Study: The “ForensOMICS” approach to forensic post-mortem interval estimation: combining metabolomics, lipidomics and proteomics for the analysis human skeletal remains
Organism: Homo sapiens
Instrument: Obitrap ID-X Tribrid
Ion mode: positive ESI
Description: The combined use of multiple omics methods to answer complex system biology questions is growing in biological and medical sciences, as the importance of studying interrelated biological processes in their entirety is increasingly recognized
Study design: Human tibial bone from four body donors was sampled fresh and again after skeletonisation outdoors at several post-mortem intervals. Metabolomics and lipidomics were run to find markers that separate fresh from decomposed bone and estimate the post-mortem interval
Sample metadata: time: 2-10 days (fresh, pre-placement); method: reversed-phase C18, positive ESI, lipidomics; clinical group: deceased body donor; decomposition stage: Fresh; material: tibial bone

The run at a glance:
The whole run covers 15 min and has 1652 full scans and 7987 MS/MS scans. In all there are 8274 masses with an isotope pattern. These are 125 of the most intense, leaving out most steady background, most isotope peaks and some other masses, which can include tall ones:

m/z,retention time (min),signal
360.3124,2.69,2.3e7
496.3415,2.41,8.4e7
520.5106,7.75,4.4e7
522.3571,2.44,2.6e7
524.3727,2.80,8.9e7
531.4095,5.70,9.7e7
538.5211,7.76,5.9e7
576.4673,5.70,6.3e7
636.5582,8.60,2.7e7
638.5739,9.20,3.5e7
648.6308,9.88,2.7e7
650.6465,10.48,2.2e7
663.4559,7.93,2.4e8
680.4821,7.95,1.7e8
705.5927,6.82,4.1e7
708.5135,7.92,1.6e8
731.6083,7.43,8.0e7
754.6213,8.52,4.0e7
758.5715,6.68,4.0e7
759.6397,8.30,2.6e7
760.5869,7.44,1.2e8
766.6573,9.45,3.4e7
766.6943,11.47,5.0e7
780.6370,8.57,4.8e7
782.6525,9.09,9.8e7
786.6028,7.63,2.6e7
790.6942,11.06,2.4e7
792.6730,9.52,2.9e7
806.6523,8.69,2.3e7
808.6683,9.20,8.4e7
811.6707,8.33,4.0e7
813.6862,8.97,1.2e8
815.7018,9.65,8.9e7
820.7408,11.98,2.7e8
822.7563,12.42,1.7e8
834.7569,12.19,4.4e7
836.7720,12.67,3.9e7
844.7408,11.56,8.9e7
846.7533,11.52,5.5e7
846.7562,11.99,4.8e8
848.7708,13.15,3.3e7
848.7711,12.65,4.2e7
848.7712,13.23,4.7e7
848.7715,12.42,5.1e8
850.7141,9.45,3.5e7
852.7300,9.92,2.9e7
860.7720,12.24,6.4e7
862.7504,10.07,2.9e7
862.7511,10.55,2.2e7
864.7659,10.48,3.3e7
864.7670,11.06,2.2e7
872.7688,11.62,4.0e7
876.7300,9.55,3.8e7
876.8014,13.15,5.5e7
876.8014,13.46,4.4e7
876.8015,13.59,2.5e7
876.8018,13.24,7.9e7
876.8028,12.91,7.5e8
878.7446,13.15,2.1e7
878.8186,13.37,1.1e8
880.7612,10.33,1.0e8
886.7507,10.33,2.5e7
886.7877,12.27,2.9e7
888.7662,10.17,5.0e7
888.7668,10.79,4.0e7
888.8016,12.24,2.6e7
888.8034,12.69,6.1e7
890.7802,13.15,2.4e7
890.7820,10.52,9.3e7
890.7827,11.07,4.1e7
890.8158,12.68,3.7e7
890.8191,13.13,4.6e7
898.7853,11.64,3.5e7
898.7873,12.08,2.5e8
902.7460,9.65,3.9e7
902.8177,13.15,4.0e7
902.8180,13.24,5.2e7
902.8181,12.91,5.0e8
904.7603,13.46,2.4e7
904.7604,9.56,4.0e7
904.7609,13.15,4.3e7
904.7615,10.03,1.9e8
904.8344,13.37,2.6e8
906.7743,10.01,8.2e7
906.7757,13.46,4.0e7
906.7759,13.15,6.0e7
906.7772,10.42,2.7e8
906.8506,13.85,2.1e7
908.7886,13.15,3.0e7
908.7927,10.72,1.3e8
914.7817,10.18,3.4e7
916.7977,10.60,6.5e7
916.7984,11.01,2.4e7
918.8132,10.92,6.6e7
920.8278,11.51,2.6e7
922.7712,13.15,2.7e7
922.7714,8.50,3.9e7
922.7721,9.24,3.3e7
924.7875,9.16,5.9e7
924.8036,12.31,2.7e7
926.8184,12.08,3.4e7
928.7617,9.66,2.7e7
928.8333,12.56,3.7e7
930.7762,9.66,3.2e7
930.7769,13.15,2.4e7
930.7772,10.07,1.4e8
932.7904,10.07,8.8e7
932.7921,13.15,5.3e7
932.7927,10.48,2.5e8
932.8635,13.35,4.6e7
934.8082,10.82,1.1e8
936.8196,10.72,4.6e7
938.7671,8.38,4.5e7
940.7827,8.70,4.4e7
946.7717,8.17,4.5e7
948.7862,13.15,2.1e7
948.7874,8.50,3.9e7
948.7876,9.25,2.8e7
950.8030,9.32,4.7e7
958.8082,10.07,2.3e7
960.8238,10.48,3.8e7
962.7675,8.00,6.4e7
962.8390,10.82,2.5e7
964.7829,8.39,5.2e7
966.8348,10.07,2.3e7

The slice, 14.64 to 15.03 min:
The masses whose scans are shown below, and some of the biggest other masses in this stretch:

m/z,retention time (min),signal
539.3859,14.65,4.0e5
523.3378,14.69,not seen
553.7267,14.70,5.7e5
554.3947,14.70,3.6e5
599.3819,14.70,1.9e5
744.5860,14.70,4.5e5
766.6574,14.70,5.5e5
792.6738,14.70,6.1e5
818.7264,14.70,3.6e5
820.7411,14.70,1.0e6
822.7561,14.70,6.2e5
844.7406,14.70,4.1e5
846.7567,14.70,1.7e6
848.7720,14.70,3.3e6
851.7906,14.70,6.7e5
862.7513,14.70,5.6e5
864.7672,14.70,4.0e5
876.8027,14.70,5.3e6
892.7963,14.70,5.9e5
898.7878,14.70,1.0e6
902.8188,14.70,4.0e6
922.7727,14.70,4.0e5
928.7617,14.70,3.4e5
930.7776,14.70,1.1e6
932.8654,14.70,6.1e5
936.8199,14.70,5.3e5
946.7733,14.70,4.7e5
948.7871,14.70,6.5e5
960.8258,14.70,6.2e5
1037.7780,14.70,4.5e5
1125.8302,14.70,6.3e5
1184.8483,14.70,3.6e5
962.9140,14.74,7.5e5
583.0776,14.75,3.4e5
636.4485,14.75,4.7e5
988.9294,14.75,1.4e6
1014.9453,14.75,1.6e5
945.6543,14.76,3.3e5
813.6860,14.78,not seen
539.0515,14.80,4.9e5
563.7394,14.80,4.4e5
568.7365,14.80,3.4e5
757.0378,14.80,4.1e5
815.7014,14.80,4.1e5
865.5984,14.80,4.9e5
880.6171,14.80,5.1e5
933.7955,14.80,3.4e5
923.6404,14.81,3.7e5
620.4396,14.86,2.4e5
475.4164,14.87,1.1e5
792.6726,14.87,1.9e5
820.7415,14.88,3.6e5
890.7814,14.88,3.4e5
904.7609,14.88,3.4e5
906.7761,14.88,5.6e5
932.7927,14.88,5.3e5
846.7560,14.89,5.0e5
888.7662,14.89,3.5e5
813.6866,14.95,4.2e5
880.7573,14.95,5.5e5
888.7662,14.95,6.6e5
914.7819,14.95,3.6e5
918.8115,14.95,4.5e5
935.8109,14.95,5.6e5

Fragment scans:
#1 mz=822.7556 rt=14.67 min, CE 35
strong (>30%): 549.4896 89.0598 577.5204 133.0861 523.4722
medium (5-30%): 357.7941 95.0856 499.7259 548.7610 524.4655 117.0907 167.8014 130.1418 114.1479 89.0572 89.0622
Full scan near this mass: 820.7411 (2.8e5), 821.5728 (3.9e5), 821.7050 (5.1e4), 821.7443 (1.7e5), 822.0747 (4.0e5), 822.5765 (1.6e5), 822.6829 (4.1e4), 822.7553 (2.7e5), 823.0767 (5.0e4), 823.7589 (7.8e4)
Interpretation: Lipid: TG 48:1 (C51H96O6, [M+NH4]+).
Peaks: 577.5204: C37H69O4+; 549.4896: C35H65O4+; 524.4655: C32H62NO4+; 523.4722: C33H63O4+; 117.0907: C6H13O2+; 95.0856: C7H11+

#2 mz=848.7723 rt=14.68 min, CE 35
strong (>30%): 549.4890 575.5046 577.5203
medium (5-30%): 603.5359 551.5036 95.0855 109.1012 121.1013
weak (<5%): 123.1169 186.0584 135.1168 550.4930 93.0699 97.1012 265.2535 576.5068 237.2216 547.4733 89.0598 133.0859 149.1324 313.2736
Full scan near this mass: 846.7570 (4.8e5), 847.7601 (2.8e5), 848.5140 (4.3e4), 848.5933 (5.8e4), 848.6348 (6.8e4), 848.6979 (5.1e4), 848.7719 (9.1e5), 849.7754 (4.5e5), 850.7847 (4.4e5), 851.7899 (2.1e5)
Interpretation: triacylglycerol; TG 50:2; C53H98O6; [M+NH4]+.
Peaks: 603.5359: C39H71O4+; 577.5203: C37H69O4+; 575.5046: C37H67O4+; 551.5036: C35H67O4+; 549.4890: C35H65O4+; 123.1169: C9H15+; 109.1012: C8H13+; 95.0855: C7H11+

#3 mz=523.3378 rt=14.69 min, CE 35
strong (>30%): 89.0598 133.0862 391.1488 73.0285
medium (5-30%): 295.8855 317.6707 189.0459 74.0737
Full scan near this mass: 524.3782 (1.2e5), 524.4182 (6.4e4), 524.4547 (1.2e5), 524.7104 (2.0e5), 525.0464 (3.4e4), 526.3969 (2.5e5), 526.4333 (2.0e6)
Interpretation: By mass alone: 133.0862 C6H13O3+, 89.0598 C4H9O2+, 73.0285 C3H5O2+. Possible markers: 133.0862 (polyethylene glycol unit), 89.0598 (polyethylene glycol unit).

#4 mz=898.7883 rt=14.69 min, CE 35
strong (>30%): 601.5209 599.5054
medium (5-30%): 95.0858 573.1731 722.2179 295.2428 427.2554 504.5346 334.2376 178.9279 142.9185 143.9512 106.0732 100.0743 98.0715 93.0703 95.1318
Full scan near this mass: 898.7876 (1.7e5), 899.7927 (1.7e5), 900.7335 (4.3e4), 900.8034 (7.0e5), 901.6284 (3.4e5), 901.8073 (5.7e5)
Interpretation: The ion is C57H104NO6+. Estimated probability 0.97. Likely class: Glycerolipids.
Peaks: 601.5209: C39H69O4+; 599.5054: C39H67O4+; 334.2376: C20H32NO3+; 295.2428: C22H31+; 95.0858: C7H11+; 93.0703: C7H9+

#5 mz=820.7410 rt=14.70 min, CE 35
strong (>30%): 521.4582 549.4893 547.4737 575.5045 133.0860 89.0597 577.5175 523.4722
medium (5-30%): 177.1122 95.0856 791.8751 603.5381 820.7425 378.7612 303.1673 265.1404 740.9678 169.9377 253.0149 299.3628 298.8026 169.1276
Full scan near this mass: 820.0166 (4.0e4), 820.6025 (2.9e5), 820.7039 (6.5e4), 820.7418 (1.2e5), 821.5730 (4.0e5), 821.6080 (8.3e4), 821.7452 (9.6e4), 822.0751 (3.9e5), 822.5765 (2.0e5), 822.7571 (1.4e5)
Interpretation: Likely formula C51H94O6 ([M+NH4]+, ion C51H98NO6+). Estimated probability 0.94. Likely class: Glycerolipids.
Peaks: 820.7425: C51H98NO6+ (precursor); 577.5175: C37H69O4+; 575.5045: C37H67O4+; 549.4893: C35H65O4+; 547.4737: C35H63O4+; 523.4722: C33H63O4+; 521.4582: C33H61O4+; 95.0856: C7H11+

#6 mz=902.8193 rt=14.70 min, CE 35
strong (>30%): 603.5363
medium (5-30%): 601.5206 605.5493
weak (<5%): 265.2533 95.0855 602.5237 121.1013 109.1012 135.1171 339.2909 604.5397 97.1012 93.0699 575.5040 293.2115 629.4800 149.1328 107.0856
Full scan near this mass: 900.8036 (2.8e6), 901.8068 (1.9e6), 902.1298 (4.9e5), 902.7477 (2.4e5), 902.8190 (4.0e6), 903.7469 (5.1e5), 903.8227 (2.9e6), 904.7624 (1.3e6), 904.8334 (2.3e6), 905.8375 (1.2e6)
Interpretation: [M+NH4]+ of TG 54:3, C57H104O6 (rule-based lipid annotation). Sum composition; the individual chains are not resolved.
Peaks: 605.5493: C39H73O4+; 603.5363: C39H71O4+; 601.5206: C39H69O4+; 265.2533: C18H33O+

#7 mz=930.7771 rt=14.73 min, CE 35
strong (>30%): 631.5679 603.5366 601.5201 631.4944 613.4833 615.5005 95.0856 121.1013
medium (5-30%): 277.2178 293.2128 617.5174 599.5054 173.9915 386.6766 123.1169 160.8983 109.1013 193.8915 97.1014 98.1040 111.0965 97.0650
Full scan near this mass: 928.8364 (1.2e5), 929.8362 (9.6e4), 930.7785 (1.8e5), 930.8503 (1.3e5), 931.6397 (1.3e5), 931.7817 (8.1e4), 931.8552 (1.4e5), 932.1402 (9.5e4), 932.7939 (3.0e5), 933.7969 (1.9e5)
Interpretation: The ion is C57H104NO8+. Estimated probability 0.95. Likely class: Glycerolipids.
Peaks: 631.5679: C41H75O4+; 631.4944: C39H67O6+; 615.5005: C39H67O5+; 613.4833: C39H65O5+; 603.5366: C39H71O4+; 601.5201: C39H69O4+; 599.5054: C39H67O4+; 293.2128: C21H27N+•; 123.1169: C9H15+; 109.1013: C8H13+; 97.1014: C7H13+; 97.0650: C6H9O+; 95.0856: C7H11+

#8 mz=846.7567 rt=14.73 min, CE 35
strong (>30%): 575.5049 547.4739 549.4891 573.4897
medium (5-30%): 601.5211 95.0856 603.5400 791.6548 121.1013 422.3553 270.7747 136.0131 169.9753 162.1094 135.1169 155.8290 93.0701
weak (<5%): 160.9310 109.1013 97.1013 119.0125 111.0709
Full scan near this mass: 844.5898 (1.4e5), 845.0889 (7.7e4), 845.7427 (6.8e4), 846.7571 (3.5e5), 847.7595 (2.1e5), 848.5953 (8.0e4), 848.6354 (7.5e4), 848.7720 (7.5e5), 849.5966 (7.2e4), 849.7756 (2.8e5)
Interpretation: [M+NH4]+ of TG 50:3, C53H96O6 (rule-based lipid annotation). Only the total of carbons and double bonds is known.
Peaks: 601.5211: C39H69O4+; 575.5049: C37H67O4+; 573.4897: C37H65O4+; 549.4891: C35H65O4+; 547.4739: C35H63O4+; 109.1013: C8H13+; 97.1013: C7H13+; 95.0856: C7H11+; 93.0701: C7H9+

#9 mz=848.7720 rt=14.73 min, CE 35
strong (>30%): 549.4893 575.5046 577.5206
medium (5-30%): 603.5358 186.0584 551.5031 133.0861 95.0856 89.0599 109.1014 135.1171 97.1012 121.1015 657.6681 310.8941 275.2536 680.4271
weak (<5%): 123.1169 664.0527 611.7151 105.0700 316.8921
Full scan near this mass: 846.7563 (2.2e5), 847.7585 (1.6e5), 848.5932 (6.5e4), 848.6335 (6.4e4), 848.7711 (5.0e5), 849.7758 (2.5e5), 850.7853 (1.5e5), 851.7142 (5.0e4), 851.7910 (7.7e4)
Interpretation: Lipid: TG 50:2 (C53H98O6, [M+NH4]+).
Peaks: 603.5358: C39H71O4+; 577.5206: C37H69O4+; 575.5046: C37H67O4+; 551.5031: C35H67O4+; 549.4893: C35H65O4+; 123.1169: C9H15+; 109.1014: C8H13+; 105.0700: C8H9+; 97.1012: C7H13+; 95.0856: C7H11+

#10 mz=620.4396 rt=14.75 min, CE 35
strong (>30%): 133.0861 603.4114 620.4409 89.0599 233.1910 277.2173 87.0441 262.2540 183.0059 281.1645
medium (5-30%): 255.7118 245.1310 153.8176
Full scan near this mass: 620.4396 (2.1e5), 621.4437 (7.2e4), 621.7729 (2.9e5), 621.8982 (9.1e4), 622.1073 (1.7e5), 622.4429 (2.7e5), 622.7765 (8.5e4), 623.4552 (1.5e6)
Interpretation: The ion is C32H62NO10+. Estimated probability 0.97.
Peaks: 620.4409: C32H62NO10+ (precursor); 603.4114: C32H59O10+; 277.2173: C18H29O2+; 262.2540: C18H32N+; 233.1910: C16H25O+; 133.0861: C6H13O3+; 89.0599: C4H9O2+; 87.0441: C4H7O2+

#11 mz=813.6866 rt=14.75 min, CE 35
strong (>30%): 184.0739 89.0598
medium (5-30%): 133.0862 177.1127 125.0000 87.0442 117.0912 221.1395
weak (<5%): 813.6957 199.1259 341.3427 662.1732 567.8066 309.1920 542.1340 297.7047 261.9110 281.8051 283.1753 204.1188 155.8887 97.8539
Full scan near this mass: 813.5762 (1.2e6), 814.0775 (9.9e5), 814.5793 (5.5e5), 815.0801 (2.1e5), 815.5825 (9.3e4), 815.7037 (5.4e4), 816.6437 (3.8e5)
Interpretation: [M+H]+ of SM 42:2;O2, C47H93N2O6P (rule-based lipid annotation). Only the total of carbons and double bonds is known.
Peaks: 184.0739: C5H15NO4P+; 125.0000: C2H6O4P+; 117.0912: C6H13O2+; 87.0442: C4H7O2+

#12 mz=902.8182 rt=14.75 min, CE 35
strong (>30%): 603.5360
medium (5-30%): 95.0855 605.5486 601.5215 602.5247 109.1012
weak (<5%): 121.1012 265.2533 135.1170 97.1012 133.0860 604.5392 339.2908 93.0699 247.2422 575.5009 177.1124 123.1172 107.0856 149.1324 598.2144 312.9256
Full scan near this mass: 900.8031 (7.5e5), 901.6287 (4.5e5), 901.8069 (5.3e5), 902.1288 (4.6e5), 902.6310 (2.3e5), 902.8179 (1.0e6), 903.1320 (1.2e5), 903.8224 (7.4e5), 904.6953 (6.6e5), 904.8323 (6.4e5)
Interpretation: [M+NH4]+ of TG 54:3, C57H104O6 (rule-based lipid annotation).
Peaks: 605.5486: C39H73O4+; 603.5360: C39H71O4+; 601.5215: C39H69O4+; 265.2533: C18H33O+; 109.1012: C8H13+; 95.0855: C7H11+

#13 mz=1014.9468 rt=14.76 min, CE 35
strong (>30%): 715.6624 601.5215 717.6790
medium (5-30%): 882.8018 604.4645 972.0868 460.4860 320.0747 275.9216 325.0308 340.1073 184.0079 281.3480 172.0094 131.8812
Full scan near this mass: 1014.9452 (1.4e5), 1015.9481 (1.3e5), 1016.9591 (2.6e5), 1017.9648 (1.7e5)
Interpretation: triacylglycerol; TG 62:3; C65H120O6; [M+NH4]+. Only the total of carbons and double bonds is known.
Peaks: 882.8018: C58H106O5+•; 717.6790: C47H89O4+; 715.6624: C47H87O4+; 601.5215: C39H69O4+; 460.4860: C32H62N+

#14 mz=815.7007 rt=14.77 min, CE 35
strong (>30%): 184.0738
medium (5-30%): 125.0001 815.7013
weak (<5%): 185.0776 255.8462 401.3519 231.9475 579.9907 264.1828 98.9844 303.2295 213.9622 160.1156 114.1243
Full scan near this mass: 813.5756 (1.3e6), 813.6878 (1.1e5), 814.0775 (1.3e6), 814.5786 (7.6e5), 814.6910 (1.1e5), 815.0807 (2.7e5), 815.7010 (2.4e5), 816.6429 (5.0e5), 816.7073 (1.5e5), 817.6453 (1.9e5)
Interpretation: [M+H]+ of SM 42:1;O2, C47H95N2O6P. Estimated probability 0.96.
Peaks: 815.7013: C47H96N2O6P+ (precursor); 184.0738: C5H15NO4P+; 125.0001: C2H6O4P+

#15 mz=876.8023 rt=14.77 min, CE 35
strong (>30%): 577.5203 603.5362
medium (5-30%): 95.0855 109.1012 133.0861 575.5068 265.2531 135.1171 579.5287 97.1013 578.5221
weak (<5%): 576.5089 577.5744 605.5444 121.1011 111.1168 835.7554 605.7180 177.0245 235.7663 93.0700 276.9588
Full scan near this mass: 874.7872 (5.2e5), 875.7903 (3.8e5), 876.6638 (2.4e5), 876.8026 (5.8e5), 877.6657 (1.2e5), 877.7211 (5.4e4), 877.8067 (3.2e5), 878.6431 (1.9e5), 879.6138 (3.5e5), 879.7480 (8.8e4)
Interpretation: triacylglycerol; TG 52:2; C55H102O6; [M+NH4]+.
Peaks: 603.5362: C39H71O4+; 577.5203: C37H69O4+; 265.2531: C18H33O+; 109.1012: C8H13+; 97.1013: C7H13+; 95.0855: C7H11+

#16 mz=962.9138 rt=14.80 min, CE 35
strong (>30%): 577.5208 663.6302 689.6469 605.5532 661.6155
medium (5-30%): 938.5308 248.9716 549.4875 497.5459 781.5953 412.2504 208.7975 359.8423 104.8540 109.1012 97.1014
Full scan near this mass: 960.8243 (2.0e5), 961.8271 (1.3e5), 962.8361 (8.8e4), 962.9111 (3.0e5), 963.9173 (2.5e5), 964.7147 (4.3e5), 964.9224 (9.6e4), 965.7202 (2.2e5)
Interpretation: [M+NH4]+ of TG 58:1, C61H116O6 (rule-based lipid annotation). Sum composition; the individual chains are not resolved.
Peaks: 689.6469: C45H85O4+; 663.6302: C43H83O4+; 661.6155: C43H81O4+; 605.5532: C39H73O4+; 577.5208: C37H69O4+; 549.4875: C35H65O4+; 109.1012: C8H13+; 97.1014: C7H13+

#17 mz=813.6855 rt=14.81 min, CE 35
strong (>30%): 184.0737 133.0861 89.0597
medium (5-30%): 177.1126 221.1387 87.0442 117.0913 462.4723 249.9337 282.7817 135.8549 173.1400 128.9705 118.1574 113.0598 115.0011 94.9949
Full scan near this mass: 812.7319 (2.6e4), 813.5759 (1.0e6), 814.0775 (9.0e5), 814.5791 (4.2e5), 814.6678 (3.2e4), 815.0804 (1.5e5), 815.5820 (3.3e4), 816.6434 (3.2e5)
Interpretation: Fragments are those of a sphingomyelin. Mass fits SM 42:2;O2, C47H93N2O6P, as [M+H]+.
Peaks: 184.0737: C5H15NO4P+; 117.0913: C6H13O2+; 113.0598: C6H9O2+; 87.0442: C4H7O2+

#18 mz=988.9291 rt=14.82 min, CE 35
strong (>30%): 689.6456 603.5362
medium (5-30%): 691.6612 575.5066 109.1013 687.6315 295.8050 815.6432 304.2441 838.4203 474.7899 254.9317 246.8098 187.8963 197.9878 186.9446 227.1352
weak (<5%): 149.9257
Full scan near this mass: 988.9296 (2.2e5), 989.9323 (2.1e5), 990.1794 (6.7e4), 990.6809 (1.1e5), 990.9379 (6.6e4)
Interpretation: triacylglycerol; TG 60:2; C63H118O6; [M+NH4]+.
Peaks: 691.6612: C45H87O4+; 689.6456: C45H85O4+; 687.6315: C45H83O4+; 603.5362: C39H71O4+; 109.1013: C8H13+

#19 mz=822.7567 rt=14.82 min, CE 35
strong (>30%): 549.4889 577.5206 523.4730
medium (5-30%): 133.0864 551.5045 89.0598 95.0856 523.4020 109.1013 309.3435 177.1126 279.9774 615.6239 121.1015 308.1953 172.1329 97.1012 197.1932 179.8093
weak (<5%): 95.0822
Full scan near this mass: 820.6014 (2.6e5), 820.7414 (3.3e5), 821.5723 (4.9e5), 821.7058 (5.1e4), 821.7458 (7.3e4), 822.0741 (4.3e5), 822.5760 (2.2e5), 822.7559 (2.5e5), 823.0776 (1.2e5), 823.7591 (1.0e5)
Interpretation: The ion is C51H100NO6+. Estimated probability 1.00.
Peaks: 577.5206: C37H69O4+; 551.5045: C35H67O4+; 549.4889: C35H65O4+; 523.4730: C33H63O4+; 172.1329: C9H18NO2+; 109.1013: C8H13+; 97.1012: C7H13+; 95.0856: C7H11+

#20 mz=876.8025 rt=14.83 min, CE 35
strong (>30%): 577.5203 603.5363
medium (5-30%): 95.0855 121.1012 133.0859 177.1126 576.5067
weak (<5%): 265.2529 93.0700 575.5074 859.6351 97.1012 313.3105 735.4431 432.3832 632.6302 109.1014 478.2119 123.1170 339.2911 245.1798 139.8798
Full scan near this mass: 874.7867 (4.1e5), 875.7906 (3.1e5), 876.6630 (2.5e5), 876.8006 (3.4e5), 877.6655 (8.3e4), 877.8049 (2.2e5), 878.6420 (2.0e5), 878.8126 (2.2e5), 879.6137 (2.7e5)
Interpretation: Lipid: TG 52:2 (C55H102O6, [M+NH4]+). Only the total of carbons and double bonds is known.
Peaks: 603.5363: C39H71O4+; 577.5203: C37H69O4+; 265.2529: C18H33O+; 95.0855: C7H11+

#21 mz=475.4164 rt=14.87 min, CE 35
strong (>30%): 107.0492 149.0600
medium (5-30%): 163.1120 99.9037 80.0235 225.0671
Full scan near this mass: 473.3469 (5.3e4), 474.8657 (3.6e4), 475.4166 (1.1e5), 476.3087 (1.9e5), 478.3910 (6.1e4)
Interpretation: The ion is C31H55O3+. Estimated probability 1.00.
Peaks: 163.1120: C11H15O+; 149.0600: C9H9O2+; 107.0492: C7H7O+

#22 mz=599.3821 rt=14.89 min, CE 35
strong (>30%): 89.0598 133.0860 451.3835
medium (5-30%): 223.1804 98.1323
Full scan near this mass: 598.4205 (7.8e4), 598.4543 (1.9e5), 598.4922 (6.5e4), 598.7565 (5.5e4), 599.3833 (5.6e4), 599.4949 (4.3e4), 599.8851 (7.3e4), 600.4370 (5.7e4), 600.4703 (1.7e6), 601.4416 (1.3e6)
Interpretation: By mass alone: 133.0860 C6H13O3+, 89.0598 C4H9O2+. Possible markers: 133.0860 (polyethylene glycol unit), 89.0598 (polyethylene glycol unit). The spectrum may be mixed.

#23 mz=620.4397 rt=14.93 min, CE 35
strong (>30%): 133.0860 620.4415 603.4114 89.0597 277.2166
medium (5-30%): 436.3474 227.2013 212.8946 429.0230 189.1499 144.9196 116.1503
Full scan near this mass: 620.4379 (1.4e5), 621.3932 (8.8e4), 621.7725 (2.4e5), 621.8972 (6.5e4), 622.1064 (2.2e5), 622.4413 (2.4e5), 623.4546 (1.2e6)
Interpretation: Losses from the precursor: NH3 to 603.4114. By mass alone: 133.0860 C6H13O3+, 89.0597 C4H9O2+. Possible markers: 133.0860 (polyethylene glycol unit), 89.0597 (polyethylene glycol unit).

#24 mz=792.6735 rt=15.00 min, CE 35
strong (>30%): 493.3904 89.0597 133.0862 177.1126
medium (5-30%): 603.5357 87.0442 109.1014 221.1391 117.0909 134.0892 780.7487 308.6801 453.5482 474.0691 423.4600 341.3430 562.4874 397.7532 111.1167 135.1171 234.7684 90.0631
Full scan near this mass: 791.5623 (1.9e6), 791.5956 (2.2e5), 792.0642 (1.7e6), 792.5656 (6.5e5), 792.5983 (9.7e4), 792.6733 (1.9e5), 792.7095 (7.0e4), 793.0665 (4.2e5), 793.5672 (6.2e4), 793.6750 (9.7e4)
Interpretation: Ion formula probably C48H90NO7+. The spectrum may be mixed.
Peaks: 603.5357: C39H71O4+; 493.3904: C30H53O5+; 341.3430: C22H45O2+; 117.0909: C6H13O2+; 111.1167: C8H15+; 109.1014: C8H13+; 87.0442: C4H7O2+

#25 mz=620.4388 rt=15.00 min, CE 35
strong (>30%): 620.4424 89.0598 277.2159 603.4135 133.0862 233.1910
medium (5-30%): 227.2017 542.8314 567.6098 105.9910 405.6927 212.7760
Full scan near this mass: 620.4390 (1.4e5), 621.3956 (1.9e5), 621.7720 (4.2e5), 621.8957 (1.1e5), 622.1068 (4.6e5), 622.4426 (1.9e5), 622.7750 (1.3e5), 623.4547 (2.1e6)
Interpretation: By mass alone: 133.0862 C6H13O3+, 89.0598 C4H9O2+. Possible markers: 133.0862 (polyethylene glycol unit), 89.0598 (polyethylene glycol unit).

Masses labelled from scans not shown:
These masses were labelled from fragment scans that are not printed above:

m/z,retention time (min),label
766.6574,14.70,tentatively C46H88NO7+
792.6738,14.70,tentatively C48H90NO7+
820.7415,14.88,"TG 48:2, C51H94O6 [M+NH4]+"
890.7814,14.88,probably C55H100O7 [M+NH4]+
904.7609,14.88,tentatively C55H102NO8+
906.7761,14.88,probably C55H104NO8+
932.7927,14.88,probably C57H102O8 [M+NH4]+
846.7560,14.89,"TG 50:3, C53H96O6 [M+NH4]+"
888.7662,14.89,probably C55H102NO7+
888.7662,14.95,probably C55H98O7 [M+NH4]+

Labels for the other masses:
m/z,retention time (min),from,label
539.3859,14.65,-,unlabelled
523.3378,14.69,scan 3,unlabelled
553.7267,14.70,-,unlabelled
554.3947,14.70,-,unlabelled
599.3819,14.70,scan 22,unlabelled
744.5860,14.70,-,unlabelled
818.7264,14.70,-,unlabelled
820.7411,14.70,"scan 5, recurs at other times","probably C51H94O6 [M+NH4]+ (perhaps background, or a peak's tail)"
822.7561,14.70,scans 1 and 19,"TG 48:1, C51H96O6 [M+NH4]+"
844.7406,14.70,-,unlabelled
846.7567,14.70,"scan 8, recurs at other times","TG 50:3, C53H96O6 [M+NH4]+ (perhaps background, or a peak's tail)"
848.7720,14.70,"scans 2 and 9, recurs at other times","TG 50:2, C53H98O6 [M+NH4]+ (perhaps background, or a peak's tail)"
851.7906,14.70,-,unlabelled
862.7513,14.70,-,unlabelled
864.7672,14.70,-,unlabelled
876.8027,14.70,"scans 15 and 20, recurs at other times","TG 52:2, C55H102O6 [M+NH4]+ (perhaps background, or a peak's tail)"
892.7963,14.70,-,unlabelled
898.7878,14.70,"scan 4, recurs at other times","C57H104NO6+ (perhaps background, or a peak's tail)"
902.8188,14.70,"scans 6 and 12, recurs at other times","TG 54:3, C57H104O6 [M+NH4]+ (perhaps background, or a peak's tail)"
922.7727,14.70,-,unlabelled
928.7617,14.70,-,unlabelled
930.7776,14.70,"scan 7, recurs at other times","C57H104NO8+ (perhaps background, or a peak's tail)"
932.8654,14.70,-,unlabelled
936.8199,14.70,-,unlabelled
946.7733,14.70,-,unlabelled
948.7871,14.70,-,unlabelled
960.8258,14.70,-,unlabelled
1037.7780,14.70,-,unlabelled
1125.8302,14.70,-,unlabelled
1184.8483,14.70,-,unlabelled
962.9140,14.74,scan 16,"TG 58:1, C61H116O6 [M+NH4]+"
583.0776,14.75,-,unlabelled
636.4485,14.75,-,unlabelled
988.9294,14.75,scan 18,"TG 60:2, C63H118O6 [M+NH4]+"
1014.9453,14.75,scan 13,"TG 62:3, C65H120O6 [M+NH4]+"
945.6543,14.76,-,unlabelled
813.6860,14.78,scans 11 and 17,"SM 42:2;O2, C47H93N2O6P [M+H]+ (not in the survey scan, so doubtful)"
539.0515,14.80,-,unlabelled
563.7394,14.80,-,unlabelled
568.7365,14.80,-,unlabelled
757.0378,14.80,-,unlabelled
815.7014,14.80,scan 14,"SM 42:1;O2, C47H95N2O6P [M+H]+"
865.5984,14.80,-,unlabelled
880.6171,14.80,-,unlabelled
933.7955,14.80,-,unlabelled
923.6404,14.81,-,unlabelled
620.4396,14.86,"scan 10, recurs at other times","C32H62NO10+ (perhaps background, or a peak's tail)"
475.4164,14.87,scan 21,C31H55O3+
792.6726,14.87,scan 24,tentatively C48H90NO7+ (the spectrum may be mixed)
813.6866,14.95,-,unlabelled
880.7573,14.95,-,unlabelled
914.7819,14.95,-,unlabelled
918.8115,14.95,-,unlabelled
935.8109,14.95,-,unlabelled